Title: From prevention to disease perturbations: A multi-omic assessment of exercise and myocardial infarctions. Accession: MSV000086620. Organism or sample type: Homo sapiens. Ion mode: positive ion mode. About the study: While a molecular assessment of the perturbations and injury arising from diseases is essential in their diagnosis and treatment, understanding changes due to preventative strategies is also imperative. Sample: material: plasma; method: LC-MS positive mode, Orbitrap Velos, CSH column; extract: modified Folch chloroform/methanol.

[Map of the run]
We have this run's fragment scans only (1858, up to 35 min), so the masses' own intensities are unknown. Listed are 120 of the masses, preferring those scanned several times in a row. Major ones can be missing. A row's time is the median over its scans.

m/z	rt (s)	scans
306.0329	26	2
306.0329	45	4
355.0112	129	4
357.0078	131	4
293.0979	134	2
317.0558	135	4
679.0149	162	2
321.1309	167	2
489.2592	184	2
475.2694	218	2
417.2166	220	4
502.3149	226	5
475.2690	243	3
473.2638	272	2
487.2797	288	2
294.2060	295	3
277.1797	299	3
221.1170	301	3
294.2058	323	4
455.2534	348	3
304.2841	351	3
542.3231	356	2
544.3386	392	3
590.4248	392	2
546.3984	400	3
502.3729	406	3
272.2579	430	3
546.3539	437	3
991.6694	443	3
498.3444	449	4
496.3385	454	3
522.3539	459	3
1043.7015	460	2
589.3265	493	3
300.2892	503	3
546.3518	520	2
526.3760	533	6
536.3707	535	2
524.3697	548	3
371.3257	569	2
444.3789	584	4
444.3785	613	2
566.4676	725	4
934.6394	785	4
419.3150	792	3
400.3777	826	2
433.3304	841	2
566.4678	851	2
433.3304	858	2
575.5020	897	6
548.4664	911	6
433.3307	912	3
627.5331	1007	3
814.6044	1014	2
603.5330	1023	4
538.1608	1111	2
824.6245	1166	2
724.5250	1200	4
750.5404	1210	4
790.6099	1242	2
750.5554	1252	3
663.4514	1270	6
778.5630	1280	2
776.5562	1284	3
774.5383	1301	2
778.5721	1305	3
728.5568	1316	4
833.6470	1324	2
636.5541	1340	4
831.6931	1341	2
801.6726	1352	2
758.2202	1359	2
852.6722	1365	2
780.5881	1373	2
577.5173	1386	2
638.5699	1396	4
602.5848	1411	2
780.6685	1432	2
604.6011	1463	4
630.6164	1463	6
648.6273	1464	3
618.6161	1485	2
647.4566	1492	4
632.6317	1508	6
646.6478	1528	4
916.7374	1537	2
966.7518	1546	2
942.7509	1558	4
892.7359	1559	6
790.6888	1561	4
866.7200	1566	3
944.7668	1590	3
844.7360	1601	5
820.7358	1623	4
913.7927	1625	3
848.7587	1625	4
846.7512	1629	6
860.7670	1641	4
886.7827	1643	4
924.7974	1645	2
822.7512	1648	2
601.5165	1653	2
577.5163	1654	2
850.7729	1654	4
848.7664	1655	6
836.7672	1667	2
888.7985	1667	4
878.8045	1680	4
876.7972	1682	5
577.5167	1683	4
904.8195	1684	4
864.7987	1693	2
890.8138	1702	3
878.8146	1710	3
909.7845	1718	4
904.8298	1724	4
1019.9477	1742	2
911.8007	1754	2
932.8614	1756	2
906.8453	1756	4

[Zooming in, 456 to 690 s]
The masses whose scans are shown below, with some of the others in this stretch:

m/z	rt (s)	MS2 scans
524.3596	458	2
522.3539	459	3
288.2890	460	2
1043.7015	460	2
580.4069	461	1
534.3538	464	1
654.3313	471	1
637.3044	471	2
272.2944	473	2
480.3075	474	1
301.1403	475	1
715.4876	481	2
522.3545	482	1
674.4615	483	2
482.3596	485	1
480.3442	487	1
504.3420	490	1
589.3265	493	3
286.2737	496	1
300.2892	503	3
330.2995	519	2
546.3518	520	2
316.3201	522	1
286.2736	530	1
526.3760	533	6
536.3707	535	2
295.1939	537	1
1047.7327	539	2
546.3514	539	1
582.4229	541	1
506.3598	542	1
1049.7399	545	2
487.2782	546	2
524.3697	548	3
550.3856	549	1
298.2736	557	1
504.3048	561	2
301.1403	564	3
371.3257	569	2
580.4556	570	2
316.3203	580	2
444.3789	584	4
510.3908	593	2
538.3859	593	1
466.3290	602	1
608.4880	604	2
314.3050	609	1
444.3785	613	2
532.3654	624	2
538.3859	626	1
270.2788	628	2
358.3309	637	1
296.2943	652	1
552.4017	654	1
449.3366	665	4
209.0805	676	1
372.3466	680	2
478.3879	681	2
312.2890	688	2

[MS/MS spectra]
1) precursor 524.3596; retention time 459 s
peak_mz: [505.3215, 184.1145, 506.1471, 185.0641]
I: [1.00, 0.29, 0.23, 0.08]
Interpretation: Tentative composition C26H53NO7P+. The selected precursor is its M+2 isotope peak.

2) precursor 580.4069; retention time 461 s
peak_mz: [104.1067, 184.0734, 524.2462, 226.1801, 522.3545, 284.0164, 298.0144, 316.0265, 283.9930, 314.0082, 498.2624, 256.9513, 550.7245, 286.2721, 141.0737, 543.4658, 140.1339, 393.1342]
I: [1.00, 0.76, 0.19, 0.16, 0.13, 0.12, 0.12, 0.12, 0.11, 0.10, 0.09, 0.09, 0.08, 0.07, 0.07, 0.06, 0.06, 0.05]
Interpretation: Tentative composition C28H59N3O7P+. This scan alone may not settle the call. (p = 0.72)

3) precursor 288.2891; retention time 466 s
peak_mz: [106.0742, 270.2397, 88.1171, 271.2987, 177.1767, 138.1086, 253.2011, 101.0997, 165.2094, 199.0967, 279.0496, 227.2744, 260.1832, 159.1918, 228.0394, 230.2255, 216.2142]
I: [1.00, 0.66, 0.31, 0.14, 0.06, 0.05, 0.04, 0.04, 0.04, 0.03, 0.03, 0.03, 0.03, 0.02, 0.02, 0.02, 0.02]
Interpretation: Tentative composition C17H38NO2+.

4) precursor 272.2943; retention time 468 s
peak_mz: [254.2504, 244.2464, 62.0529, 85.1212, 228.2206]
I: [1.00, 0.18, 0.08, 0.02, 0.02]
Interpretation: Composition C17H38NO+; not identified further. This scan alone may not settle the call.

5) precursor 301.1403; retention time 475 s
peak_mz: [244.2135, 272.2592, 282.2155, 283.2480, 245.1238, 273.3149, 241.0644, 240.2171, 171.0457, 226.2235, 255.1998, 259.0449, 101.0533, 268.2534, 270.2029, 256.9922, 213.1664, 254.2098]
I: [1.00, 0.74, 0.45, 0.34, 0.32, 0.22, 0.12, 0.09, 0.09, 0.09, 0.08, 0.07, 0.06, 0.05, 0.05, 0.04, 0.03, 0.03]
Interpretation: Composition C16H22NaO4+; not identified further. Another ion of the same compound would help confirm this.

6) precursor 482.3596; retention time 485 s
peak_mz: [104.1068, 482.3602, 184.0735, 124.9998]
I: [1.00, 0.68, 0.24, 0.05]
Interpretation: Probably LPC O-16:0, C24H52NO6P, as [M+H]+. (p = 0.84)

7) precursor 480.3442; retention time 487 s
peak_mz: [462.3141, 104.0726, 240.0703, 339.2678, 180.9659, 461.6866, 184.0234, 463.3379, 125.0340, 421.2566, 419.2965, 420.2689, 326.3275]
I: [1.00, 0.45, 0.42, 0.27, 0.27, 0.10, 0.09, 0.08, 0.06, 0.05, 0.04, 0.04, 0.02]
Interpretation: Composition C24H51NO6P+; not identified further. This scan alone may not settle the call.

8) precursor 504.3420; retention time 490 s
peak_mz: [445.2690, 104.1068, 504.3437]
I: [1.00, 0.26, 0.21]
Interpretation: Appears at about the same time as scan 6, and together they fit one molecule, C24H52NO6P, as [M+H]+ there and [M+Na]+ here. Losses from the precursor: C3H9N to 445.2690. A weak lead: LPC O-16:0, C24H52NO6P, [M+Na]+. (p = 0.63)

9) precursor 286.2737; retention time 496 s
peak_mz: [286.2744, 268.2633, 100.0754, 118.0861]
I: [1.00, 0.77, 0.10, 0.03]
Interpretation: Losses from the precursor: H2O to 268.2633. Ion C17H36NO2+, likely [M+H]+ of C17H35NO2; structure open. (p = 0.88)

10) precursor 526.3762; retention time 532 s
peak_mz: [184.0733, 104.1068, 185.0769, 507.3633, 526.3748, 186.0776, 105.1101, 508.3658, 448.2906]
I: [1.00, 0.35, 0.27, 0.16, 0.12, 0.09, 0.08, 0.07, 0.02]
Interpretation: Composition C26H55NO7P+; not identified further. (p = 0.94) Class: Glycerophospholipids. The selected precursor is its M+2 isotope peak.

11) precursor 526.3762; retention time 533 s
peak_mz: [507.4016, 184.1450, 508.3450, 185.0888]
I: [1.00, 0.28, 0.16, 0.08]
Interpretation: Tentative composition C26H55NO7P+. The selected precursor is its M+2 isotope peak.

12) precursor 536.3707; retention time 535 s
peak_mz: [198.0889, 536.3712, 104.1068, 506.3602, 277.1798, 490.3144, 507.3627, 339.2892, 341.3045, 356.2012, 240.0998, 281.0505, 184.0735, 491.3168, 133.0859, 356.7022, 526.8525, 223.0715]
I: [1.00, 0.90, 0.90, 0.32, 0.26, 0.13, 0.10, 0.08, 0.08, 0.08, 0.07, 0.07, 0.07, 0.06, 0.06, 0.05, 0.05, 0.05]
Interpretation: Losses from the precursor: CH2O to 506.3602. Tentative composition C27H55NO7P+. This scan alone may not settle the call. (p = 0.77)

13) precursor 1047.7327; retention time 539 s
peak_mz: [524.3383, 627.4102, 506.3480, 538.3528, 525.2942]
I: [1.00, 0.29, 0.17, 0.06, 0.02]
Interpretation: Composition C52H109N2O14P2+; not identified further. This scan alone may not settle the call. Some main peaks are unassigned, so the spectrum may be mixed.

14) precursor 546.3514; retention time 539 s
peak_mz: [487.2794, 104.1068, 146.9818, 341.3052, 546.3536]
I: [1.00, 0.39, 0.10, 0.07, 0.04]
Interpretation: C26H54NO7P, seen as [M+Na]+: LPC 18:0. Belongs to lysophosphatidylcholine.

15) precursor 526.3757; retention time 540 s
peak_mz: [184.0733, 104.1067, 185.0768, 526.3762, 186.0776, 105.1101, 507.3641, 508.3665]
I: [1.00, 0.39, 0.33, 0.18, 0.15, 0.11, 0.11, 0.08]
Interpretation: Composition C26H55NO7P+; not identified further. (p = 0.92) Class: Glycerophospholipids. The selected precursor is its M+2 isotope peak.

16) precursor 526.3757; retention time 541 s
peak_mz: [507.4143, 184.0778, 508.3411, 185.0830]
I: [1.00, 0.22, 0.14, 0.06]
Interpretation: Tentative composition C26H55NO7P+. The selected precursor is its M+2 isotope peak.

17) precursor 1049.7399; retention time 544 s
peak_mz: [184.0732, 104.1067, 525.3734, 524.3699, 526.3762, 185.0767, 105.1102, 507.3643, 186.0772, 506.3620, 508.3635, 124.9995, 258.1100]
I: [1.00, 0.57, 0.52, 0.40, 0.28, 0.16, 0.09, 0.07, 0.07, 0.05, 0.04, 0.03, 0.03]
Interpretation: Tentative composition C52H109N2O14P2+. The selected precursor is its M+2 isotope peak. (p = 0.89)

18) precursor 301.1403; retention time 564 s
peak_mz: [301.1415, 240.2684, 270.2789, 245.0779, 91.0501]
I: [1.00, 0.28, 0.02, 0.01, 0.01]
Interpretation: Tentative composition C16H22NaO4+.

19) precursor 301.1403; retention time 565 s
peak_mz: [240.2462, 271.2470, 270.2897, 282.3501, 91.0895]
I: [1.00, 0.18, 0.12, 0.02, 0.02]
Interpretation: Tentative composition C16H22NaO4+. This scan alone may not settle the call. Some main peaks are unassigned, so the spectrum may be mixed.

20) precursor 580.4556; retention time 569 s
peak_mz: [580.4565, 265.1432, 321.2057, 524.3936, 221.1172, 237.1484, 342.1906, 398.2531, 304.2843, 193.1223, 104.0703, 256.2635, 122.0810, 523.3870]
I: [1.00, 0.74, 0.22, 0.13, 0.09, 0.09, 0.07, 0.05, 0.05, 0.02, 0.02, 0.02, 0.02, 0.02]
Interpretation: Losses from the precursor: C4H8 to 524.3936. Tentative composition C34H62NO6+. This scan alone may not settle the call. (p = 0.73)

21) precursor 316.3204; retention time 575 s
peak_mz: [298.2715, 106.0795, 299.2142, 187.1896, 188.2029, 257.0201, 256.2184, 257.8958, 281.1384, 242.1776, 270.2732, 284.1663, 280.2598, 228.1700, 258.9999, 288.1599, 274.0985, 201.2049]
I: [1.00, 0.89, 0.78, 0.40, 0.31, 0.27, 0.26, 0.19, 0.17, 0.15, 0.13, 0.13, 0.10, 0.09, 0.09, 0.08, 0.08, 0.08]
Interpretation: Tentative composition C19H42NO2+.

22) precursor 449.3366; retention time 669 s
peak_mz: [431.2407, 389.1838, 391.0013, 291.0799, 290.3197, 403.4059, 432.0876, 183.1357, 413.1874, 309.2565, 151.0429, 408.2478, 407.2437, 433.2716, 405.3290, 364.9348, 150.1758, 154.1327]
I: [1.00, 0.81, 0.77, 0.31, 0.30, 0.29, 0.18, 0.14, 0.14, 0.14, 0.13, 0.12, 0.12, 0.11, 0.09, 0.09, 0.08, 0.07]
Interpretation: Tentative composition C26H45N2O4+. This scan alone may not settle the call. Some main peaks are unassigned, so the spectrum may be mixed.

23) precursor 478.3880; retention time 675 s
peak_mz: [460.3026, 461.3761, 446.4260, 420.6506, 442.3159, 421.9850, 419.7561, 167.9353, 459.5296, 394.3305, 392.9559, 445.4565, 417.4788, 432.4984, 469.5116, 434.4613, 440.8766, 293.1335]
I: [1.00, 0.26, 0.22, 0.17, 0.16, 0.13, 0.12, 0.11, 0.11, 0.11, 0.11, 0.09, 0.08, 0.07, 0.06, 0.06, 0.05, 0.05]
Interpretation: Tentative composition C29H52NO4+. This scan alone may not settle the call. Some main peaks are unassigned, so the spectrum may be mixed.

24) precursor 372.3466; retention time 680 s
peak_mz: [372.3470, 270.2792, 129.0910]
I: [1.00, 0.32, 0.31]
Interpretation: Composition C22H46NO3+; not identified further. This scan alone may not settle the call. (p = 0.91)

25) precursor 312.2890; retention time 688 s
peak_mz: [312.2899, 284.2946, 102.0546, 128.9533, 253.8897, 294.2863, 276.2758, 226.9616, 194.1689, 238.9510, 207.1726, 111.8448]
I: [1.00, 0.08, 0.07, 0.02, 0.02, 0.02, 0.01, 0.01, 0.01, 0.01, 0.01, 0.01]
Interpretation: Losses from the precursor: CO to 284.2946. Ion C19H38NO2+, likely [M+H]+ of C19H37NO2; structure open. (p = 0.70)

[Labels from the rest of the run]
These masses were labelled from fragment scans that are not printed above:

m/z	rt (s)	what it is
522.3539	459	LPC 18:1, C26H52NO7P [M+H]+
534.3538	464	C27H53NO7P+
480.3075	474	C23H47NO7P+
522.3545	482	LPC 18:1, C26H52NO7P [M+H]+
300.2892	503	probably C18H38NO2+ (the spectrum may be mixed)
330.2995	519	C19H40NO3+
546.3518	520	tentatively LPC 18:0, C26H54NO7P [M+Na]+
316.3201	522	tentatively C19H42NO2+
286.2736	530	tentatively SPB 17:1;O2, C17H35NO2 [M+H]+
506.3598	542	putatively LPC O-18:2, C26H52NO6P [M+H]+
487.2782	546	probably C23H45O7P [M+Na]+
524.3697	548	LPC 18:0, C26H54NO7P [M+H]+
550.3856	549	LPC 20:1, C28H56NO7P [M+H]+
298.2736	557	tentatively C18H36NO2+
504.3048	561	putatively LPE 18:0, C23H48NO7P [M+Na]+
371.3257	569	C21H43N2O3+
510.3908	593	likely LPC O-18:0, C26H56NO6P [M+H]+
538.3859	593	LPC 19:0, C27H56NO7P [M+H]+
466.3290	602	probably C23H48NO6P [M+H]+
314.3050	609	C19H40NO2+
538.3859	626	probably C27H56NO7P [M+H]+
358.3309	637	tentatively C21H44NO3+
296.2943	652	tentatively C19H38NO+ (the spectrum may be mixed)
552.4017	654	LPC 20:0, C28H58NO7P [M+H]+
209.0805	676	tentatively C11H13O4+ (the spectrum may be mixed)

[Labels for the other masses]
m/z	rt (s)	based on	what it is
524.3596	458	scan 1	perhaps an isotope peak of C26H53NO7P+
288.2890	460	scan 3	tentatively C17H38NO2+
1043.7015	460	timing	probably [2M+H]+ of the molecule that gives 522.3539 (LPC 18:1)
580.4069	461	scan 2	tentatively C28H59N3O7P+
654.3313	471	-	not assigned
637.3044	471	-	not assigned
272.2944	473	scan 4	probably C17H38NO+
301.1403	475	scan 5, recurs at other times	probably C16H22NaO4+ (perhaps background, or a peak's tail)
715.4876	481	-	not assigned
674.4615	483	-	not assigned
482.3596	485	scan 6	likely LPC O-16:0, C24H52NO6P [M+H]+
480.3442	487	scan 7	probably C24H51NO6P+
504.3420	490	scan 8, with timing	probably [M+Na]+ of the molecule that gives 482.3596 (likely LPC O-16:0)
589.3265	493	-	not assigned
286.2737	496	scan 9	probably C17H35NO2 [M+H]+
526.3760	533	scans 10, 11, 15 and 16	perhaps an isotope peak of C26H55NO7P+
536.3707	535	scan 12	tentatively C27H55NO7P+
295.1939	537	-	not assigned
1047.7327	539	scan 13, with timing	probably [2M+H]+ of the molecule that gives 546.3514 (putatively LPC 18:0)
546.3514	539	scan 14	putatively LPC 18:0, C26H54NO7P [M+Na]+
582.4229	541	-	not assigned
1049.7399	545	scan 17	perhaps an isotope peak of C52H109N2O14P2+
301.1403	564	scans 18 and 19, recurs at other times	tentatively C16H22NaO4+ (perhaps background, or a peak's tail)
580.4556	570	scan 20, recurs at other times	tentatively C34H62NO6+ (perhaps background, or a peak's tail)
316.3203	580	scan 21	tentatively C19H42NO2+
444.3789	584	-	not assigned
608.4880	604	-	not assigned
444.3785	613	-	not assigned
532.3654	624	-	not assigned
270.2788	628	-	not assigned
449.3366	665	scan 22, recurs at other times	tentatively C26H45N2O4+ (the spectrum may be mixed) (perhaps background, or a peak's tail)
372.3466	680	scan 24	probably C22H46NO3+
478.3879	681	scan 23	tentatively C29H52NO4+ (the spectrum may be mixed)
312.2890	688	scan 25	probably C19H37NO2 [M+H]+

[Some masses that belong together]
- At 459 s, 2 masses probably come from one molecule, LPC 18:1 (C26H52NO7P): 522.3539 [M+H]+ and 1043.7015 [2M+H]+.
- At 485 s, 2 masses probably come from one molecule, likely LPC O-16:0 (C24H52NO6P): 482.3596 [M+H]+ and 504.3420 [M+Na]+.
- At 539 s, 2 masses probably come from one molecule, putatively LPC 18:0 (C26H54NO7P): 546.3514 [M+Na]+ and 1047.7327 [2M+H]+.